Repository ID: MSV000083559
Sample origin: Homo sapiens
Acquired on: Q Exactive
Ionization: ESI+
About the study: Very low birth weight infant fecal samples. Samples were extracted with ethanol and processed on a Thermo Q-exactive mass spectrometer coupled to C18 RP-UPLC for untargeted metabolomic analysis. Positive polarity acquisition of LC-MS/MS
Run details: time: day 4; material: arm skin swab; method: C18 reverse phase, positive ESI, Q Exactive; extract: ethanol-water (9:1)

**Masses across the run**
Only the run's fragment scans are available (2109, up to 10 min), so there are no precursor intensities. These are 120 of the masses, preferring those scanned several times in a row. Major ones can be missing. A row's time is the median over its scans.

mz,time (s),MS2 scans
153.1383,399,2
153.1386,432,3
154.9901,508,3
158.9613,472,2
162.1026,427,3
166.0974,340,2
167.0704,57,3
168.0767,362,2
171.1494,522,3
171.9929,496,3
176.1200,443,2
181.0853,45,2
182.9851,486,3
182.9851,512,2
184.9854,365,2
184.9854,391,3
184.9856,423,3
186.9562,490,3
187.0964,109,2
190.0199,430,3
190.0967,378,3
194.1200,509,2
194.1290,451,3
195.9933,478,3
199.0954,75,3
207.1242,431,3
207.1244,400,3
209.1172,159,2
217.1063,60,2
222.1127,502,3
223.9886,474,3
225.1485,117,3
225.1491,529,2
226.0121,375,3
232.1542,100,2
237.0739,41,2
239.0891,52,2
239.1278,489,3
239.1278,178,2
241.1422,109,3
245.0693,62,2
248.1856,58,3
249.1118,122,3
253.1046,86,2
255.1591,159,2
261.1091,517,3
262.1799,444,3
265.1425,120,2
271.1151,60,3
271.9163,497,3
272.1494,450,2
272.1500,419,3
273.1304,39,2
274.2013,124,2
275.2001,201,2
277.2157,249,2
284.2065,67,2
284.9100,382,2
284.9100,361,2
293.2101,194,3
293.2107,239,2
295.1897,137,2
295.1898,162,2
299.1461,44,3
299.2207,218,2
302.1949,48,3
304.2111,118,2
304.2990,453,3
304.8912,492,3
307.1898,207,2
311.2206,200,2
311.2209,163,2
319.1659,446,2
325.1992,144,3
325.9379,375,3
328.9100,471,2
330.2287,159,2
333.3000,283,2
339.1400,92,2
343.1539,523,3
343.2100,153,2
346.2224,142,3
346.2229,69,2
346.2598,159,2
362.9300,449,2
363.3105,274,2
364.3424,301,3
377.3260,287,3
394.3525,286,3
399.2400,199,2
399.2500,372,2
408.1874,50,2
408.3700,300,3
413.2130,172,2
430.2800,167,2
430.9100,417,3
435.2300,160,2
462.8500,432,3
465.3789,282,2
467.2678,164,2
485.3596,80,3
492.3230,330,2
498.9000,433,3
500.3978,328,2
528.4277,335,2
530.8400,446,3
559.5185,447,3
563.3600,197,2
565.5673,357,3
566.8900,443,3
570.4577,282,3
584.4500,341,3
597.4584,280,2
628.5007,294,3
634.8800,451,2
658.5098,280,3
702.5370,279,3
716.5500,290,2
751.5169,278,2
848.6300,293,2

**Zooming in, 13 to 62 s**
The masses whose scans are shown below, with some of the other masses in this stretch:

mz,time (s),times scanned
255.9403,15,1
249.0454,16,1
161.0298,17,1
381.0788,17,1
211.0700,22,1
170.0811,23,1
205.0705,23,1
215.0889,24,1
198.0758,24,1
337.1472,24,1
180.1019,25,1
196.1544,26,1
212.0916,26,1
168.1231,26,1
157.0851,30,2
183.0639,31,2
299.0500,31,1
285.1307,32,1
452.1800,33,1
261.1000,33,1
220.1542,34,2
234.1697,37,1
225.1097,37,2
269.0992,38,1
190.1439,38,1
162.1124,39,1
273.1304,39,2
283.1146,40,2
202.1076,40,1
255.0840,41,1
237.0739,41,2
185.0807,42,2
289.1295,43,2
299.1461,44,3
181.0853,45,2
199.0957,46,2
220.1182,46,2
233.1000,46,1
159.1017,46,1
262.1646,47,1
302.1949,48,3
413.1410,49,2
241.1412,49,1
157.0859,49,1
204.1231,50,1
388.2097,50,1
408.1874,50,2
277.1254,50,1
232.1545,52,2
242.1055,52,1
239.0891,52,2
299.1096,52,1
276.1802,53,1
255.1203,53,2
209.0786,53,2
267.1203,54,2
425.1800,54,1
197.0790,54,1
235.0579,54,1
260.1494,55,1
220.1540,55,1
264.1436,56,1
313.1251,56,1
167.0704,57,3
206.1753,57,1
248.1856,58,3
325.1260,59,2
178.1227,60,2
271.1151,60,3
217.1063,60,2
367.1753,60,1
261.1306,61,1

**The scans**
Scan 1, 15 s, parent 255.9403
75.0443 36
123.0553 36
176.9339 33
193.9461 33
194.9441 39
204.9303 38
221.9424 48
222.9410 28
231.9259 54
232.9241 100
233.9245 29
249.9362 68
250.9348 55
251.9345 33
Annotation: Reads as inorganic or metal-containing ion. Confidence 0.80.

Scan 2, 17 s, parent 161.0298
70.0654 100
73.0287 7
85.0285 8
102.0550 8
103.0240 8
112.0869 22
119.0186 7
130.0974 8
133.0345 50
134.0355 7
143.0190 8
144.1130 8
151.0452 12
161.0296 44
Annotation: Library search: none. No confident formula. Precursor loses CO to 133.0345.

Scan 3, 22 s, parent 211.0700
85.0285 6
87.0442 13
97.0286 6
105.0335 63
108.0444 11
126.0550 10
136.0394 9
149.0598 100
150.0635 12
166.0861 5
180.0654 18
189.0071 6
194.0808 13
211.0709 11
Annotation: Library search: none. Formula candidates: C9H11N2O4+, score 0.74. If right, neutral C9H10N2O4, [M+H]+. Under C9H11N2O4+: assigned ions: 136.0394 C7H6NO2+, 126.0550 C6H8NO2+, 108.0444 C6H6NO+, 105.0335 C7H5O+, 97.0286 C5H5O2+, 87.0442 C4H7O2+, 85.0285 C4H5O2+.

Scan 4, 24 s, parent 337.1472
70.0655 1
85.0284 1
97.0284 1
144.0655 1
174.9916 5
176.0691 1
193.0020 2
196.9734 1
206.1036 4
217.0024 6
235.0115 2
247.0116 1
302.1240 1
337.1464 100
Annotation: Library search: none. No confident formula. Fragments with one fitting formula: 144.0655 C6H10NO3+, 85.0284 C4H5O2+, 70.0655 C4H8N+. Often a marker: 70.0655 (proline immonium); isomers are possible.

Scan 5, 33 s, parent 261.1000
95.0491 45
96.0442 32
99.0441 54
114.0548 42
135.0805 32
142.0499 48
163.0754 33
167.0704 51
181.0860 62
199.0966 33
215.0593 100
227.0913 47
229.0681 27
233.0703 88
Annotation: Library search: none. Formula candidates: C10H18N2O4P+, score 0.19. Precursor loses C2H4 to 233.0703, C2H6O to 215.0593. Fragments with one fitting formula: 142.0499 C6H8NO3+, 114.0548 C5H8NO2+.

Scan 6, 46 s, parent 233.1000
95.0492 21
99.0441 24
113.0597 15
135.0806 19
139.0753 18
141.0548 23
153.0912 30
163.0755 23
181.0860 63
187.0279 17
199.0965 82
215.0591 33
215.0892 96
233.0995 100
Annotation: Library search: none. No confident formula. Precursor loses H2O to 215.0892.

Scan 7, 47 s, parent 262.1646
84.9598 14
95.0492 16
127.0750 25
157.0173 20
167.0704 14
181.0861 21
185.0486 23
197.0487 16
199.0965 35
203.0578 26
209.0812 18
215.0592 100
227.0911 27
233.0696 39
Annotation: The ion is C12H24NO5+. This scan alone may not settle the call. Much of the strong signal is not assigned to this ion.

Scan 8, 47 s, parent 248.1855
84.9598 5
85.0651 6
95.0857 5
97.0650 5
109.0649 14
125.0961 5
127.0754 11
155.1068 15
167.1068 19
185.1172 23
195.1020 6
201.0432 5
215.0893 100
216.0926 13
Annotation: Likely formula C12H22O4 ([M+NH4]+, ion C12H26NO4+).

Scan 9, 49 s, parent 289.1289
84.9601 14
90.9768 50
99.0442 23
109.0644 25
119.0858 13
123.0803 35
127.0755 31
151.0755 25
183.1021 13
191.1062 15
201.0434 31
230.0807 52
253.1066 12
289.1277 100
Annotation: Ion formula probably C14H17N4O3+. This scan alone may not settle the call. Confidence 0.74.
Chance of each structure for C14H16N4O3 [M+H]+: Piromidic acid, CCn1cc(C(=O)O)c(=O)c2cnc(N3CCCC3)nc21, p=0.22; something else, p=0.78
Peaks: 99.0442: C5H7O2+; 109.0644: C7H9O+; 119.0858: C9H11+; 127.0755: C7H11O2+; 151.0755: C9H11O2+; 183.1021: C10H15O3+; 191.1062: C12H15O2+; 201.0434: C11H7NO3+•; 230.0807: C13H12NO3+; 253.1066: C14H13N4O+; 289.1277: C14H17N4O3+ (precursor)

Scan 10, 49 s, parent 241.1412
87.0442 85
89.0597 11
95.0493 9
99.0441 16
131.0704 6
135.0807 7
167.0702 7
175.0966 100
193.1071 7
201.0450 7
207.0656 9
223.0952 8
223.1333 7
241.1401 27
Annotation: Ion formula probably C13H21O4+. The call may need more than this one scan. Confidence 0.54.
Peaks: 87.0442: C4H7O2+; 89.0597: C4H9O2+; 95.0493: C6H7O+; 99.0441: C5H7O2+; 131.0704: C6H11O3+; 135.0807: C9H11O+; 167.0702: C9H11O3+; 175.0966: C8H15O4+; 223.1333: C13H19O3+

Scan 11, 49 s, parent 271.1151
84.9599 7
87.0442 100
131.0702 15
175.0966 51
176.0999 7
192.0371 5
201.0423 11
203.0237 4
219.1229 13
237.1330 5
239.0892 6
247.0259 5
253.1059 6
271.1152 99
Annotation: Reads as metal adduct ion. Confidence 0.57.

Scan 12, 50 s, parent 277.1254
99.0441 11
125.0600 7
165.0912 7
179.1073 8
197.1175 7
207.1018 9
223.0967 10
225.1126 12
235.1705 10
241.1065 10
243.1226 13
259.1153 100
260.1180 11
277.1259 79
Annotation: Likely formula C10H22O7 ([M+Na]+, ion C10H22NaO7+). This scan alone may not settle the call. Confidence 0.81.
Peaks: 99.0441: C5H7O2+; 125.0600: C7H9O2+; 259.1153: C10H20NaO6+; 277.1259: C10H22NaO7+ (precursor)

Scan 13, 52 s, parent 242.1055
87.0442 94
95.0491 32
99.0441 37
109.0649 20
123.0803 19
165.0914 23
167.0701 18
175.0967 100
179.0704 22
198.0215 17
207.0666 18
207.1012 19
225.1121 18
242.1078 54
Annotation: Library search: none. No confident formula.

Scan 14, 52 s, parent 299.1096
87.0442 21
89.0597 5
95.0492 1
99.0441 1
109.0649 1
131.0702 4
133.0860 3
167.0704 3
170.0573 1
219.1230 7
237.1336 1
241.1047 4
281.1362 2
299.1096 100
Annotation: Appears at about the same time as scan 12, and the two masses fit one molecule, C10H22O7, as [M+Na]+ there and [M+2Na-H]+ here. Going by this scan only: Ion formula probably C12H20NaO7+. This scan alone may not settle the call. Confidence 0.71.
Chance of each structure for C12H20O7 [M+Na]+: Triethyl citrate, CCOC(=O)CC(O)(CC(=O)OCC)C(=O)OCC, p=0.21; 3R-[3R-(3R-Hydroxybutyryloxy)-butyryloxy)buteric acid, CC(O)CC(=O)OC(C)CC(=O)OC(C)CC(=O)O, p=0.03; something else, p=0.76
Peaks: 87.0442: C4H7O2+; 89.0597: C4H9O2+; 95.0492: C6H7O+; 99.0441: C5H7O2+; 109.0649: C7H9O+; 131.0702: C6H11O3+; 133.0860: C6H13O3+; 167.0704: C9H11O3+; 219.1230: C10H19O5+; 241.1047: C10H18NaO5+; 299.1096: C12H20NaO7+ (precursor)

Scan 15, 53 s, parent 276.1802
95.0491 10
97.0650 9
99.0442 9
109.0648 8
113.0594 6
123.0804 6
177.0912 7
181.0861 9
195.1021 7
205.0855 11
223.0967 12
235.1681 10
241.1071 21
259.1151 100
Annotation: Ion formula probably C13H26NO5+. Another ion of the same compound would help confirm this. Much of the strong signal is not assigned to this ion.

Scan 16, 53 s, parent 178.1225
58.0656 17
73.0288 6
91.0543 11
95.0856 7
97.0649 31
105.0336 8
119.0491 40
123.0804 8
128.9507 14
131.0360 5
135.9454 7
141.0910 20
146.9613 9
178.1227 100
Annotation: Tentatively trimethyl(phenacyl)azanium, C[N+](C)(C)CC(=O)c1ccccc1 (C11H16NO, [M]+). Confidence 0.65.
Chance of each structure for C11H16NO [M]+: trimethyl(phenacyl)azanium, C[N+](C)(C)CC(=O)c1ccccc1, p=0.65; something else, p=0.35
Peaks: 58.0656: C3H8N+; 91.0543: C7H7+; 95.0856: C7H11+; 97.0649: C6H9O+; 105.0336: C7H5O+; 119.0491: C8H7O+; 178.1227: C11H16NO+ (precursor)

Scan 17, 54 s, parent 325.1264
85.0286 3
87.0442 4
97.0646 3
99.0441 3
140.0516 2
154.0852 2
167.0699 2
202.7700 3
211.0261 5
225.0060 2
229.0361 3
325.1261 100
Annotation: Ion formula probably C14H22NaO7+. This scan alone may not settle the call.

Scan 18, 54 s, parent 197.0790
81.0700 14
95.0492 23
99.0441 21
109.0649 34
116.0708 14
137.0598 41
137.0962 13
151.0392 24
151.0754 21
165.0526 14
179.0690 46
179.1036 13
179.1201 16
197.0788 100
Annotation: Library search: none. No confident formula. Precursor loses H2O to 179.0690, CH4O to 165.0526. Fragments with one fitting formula: 116.0708 C5H10NO2+, 81.0700 C6H9+.

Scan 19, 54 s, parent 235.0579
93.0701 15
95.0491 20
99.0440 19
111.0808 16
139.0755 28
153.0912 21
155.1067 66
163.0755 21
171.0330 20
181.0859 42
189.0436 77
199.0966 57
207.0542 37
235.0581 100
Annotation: Ion formula probably C10H12NaO5+. Another ion of the same compound would help confirm this. Much of the strong signal is not assigned to this ion.

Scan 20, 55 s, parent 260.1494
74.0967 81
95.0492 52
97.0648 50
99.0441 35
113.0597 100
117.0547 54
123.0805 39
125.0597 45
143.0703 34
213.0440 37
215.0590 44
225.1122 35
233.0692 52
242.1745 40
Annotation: Ion formula probably C12H22NO5+. Confidence 0.89.
Peaks: 74.0967: C4H12N+; 95.0492: C6H7O+; 97.0648: C6H9O+; 99.0441: C5H7O2+; 113.0597: C6H9O2+; 117.0547: C5H9O3+; 125.0597: C7H9O2+; 143.0703: C7H11O3+; 225.1122: C12H17O4+

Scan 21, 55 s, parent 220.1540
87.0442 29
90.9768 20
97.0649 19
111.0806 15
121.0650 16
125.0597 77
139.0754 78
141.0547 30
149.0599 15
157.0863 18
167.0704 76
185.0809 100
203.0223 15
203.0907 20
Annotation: The ion is C10H22NO4+. This scan alone may not settle the call. Much of the strong signal is not assigned to this ion.

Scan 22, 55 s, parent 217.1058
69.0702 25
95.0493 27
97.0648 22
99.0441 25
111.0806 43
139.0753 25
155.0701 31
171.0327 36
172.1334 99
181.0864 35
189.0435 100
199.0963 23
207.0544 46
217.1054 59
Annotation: Ion formula probably C9H14N4NaO+. This scan alone may not settle the call.

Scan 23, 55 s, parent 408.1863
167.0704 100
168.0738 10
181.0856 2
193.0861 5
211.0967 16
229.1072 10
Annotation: [M+NH4]+ of C17H26O10; a weak lead is COc1cc(CC(O)CO)cc(OC)c1OC1OC(CO)C(O)C(O)C1O or something close to it. Confidence 0.53.
Peaks: 167.0704: C9H11O3+; 193.0861: C11H13O3+; 211.0967: C11H15O4+; 229.1072: C11H17O5+

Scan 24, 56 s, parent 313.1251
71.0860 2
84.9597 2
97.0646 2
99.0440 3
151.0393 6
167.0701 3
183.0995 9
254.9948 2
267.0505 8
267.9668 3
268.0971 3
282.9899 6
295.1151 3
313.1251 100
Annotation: Ion formula probably C13H22NaO7+. This scan alone may not settle the call. Confidence 0.84.
Peaks: 71.0860: C5H11+; 97.0646: C6H9O+; 99.0440: C5H7O2+; 151.0393: C8H7O3+; 167.0701: C9H11O3+; 183.0995: C8H16NaO3+; 295.1151: C13H20NaO6+; 313.1251: C13H22NaO7+ (precursor)

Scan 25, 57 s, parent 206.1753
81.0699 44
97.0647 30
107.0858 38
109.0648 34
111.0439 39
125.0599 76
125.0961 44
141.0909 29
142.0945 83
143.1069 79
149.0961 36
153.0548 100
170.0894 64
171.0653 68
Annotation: Likely formula C10H20O3 ([M+NH4]+, ion C10H24NO3+). Much of the strong signal is not assigned to this ion.

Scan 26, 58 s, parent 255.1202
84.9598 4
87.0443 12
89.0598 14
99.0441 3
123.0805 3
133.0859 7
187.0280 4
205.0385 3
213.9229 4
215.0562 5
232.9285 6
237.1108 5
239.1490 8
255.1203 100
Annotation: Likely formula C11H20O5 ([M+Na]+, ion C11H20NaO5+). This scan alone may not settle the call. Confidence 0.74.
Peaks: 87.0443: C4H7O2+; 89.0598: C4H9O2+; 99.0441: C5H7O2+; 133.0859: C6H13O3+; 237.1108: C11H18NaO4+; 255.1203: C11H20NaO5+ (precursor)

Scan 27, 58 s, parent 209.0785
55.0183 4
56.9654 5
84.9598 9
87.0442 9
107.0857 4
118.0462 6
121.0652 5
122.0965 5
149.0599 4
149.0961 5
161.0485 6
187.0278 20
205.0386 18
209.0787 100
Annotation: The ion is C9H14NaO4+. Another ion of the same compound would help confirm this.

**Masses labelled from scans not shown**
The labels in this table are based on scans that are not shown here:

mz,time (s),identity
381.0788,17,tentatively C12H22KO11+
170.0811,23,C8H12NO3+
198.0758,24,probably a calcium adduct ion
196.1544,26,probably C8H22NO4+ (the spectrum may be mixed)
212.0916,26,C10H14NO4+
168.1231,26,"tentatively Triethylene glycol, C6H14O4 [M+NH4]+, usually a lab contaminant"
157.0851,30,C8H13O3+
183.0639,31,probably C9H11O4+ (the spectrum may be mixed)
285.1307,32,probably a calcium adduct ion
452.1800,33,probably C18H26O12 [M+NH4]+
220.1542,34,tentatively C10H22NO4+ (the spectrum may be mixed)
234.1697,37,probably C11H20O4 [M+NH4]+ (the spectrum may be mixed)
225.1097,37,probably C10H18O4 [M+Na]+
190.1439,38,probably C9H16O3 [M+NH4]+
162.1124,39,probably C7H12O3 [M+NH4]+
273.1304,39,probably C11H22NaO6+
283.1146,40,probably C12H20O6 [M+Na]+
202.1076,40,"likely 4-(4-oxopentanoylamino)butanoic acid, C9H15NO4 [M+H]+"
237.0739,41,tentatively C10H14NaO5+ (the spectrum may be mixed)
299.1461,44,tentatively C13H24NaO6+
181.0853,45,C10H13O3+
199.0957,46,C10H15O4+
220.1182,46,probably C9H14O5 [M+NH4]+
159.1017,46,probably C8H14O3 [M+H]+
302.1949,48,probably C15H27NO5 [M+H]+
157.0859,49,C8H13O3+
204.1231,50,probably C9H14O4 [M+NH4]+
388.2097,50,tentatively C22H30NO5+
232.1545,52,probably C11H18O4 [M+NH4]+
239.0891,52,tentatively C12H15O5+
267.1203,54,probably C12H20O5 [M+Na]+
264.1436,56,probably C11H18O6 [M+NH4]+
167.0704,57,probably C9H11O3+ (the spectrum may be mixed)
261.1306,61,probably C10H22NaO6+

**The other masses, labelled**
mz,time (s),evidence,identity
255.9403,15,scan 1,probably an inorganic or metal-containing ion
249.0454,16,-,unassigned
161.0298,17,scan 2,unassigned
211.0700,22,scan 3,unassigned
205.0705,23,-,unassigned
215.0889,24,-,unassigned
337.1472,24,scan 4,unassigned
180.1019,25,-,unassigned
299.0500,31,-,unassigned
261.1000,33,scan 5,unassigned
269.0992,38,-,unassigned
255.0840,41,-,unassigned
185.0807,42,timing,probably [M+H-NH3]+ of the molecule that gives 202.1076 (likely 4-(4-oxopentanoylamino)butanoic acid)
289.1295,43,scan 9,tentatively C14H17N4O3+
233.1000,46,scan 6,unassigned
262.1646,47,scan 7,probably C12H24NO5+ (the spectrum may be mixed)
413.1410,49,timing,probably [M+Na]+ of the molecule that gives 408.1874 (tentatively COc1cc(CC(O)CO)cc(OC)c1OC1OC(CO)C(O)C(O)C1O or an isomer)
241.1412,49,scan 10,tentatively C13H21O4+
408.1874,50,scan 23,"tentatively COc1cc(CC(O)CO)cc(OC)c1OC1OC(CO)C(O)C(O)C1O or an isomer, C17H26O10 [M+NH4]+"
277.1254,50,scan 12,probably C10H22O7 [M+Na]+
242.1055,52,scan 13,unassigned
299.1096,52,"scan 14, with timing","tentatively C12H20NaO7+, though it may just be [M+2Na-H]+ of the molecule that gives 277.1254 (C10H22O7)"
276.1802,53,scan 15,tentatively C13H26NO5+ (the spectrum may be mixed)
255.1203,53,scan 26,probably C11H20O5 [M+Na]+
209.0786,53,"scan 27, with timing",probably [M+Na]+ of the molecule that gives 204.1231 (C9H14O4)
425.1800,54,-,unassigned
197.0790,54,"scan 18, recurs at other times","unassigned (perhaps background, or a peak's tail)"
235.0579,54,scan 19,tentatively C10H12NaO5+ (the spectrum may be mixed)
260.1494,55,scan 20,tentatively C12H22NO5+
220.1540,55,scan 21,probably C10H22NO4+ (the spectrum may be mixed)
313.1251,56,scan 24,tentatively C13H22NaO7+
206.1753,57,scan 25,probably C10H20O3 [M+NH4]+ (the spectrum may be mixed)
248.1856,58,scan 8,probably C12H22O4 [M+NH4]+
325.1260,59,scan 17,tentatively C14H22NaO7+
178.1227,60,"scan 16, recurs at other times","tentatively trimethyl(phenacyl)azanium, C11H16NO [M]+ (perhaps background, or a peak's tail)"
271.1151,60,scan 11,probably a metal adduct ion
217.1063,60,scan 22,tentatively C9H14N4NaO+
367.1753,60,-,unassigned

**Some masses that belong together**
- At 40 s, 2 masses probably come from one molecule, likely 4-(4-oxopentanoylamino)butanoic acid (C9H15NO4): 202.1076 [M+H]+ and 185.0807 [M+H-NH3]+.
- At 50 s, 2 masses probably come from one molecule, C9H14O4: 204.1231 [M+NH4]+ and 209.0786 [M+Na]+.
- At 50 s, 2 masses probably come from one molecule, tentatively COc1cc(CC(O)CO)cc(OC)c1OC1OC(CO)C(O)C(O)C1O or an isomer (C17H26O10): 408.1874 [M+NH4]+ and 413.1410 [M+Na]+.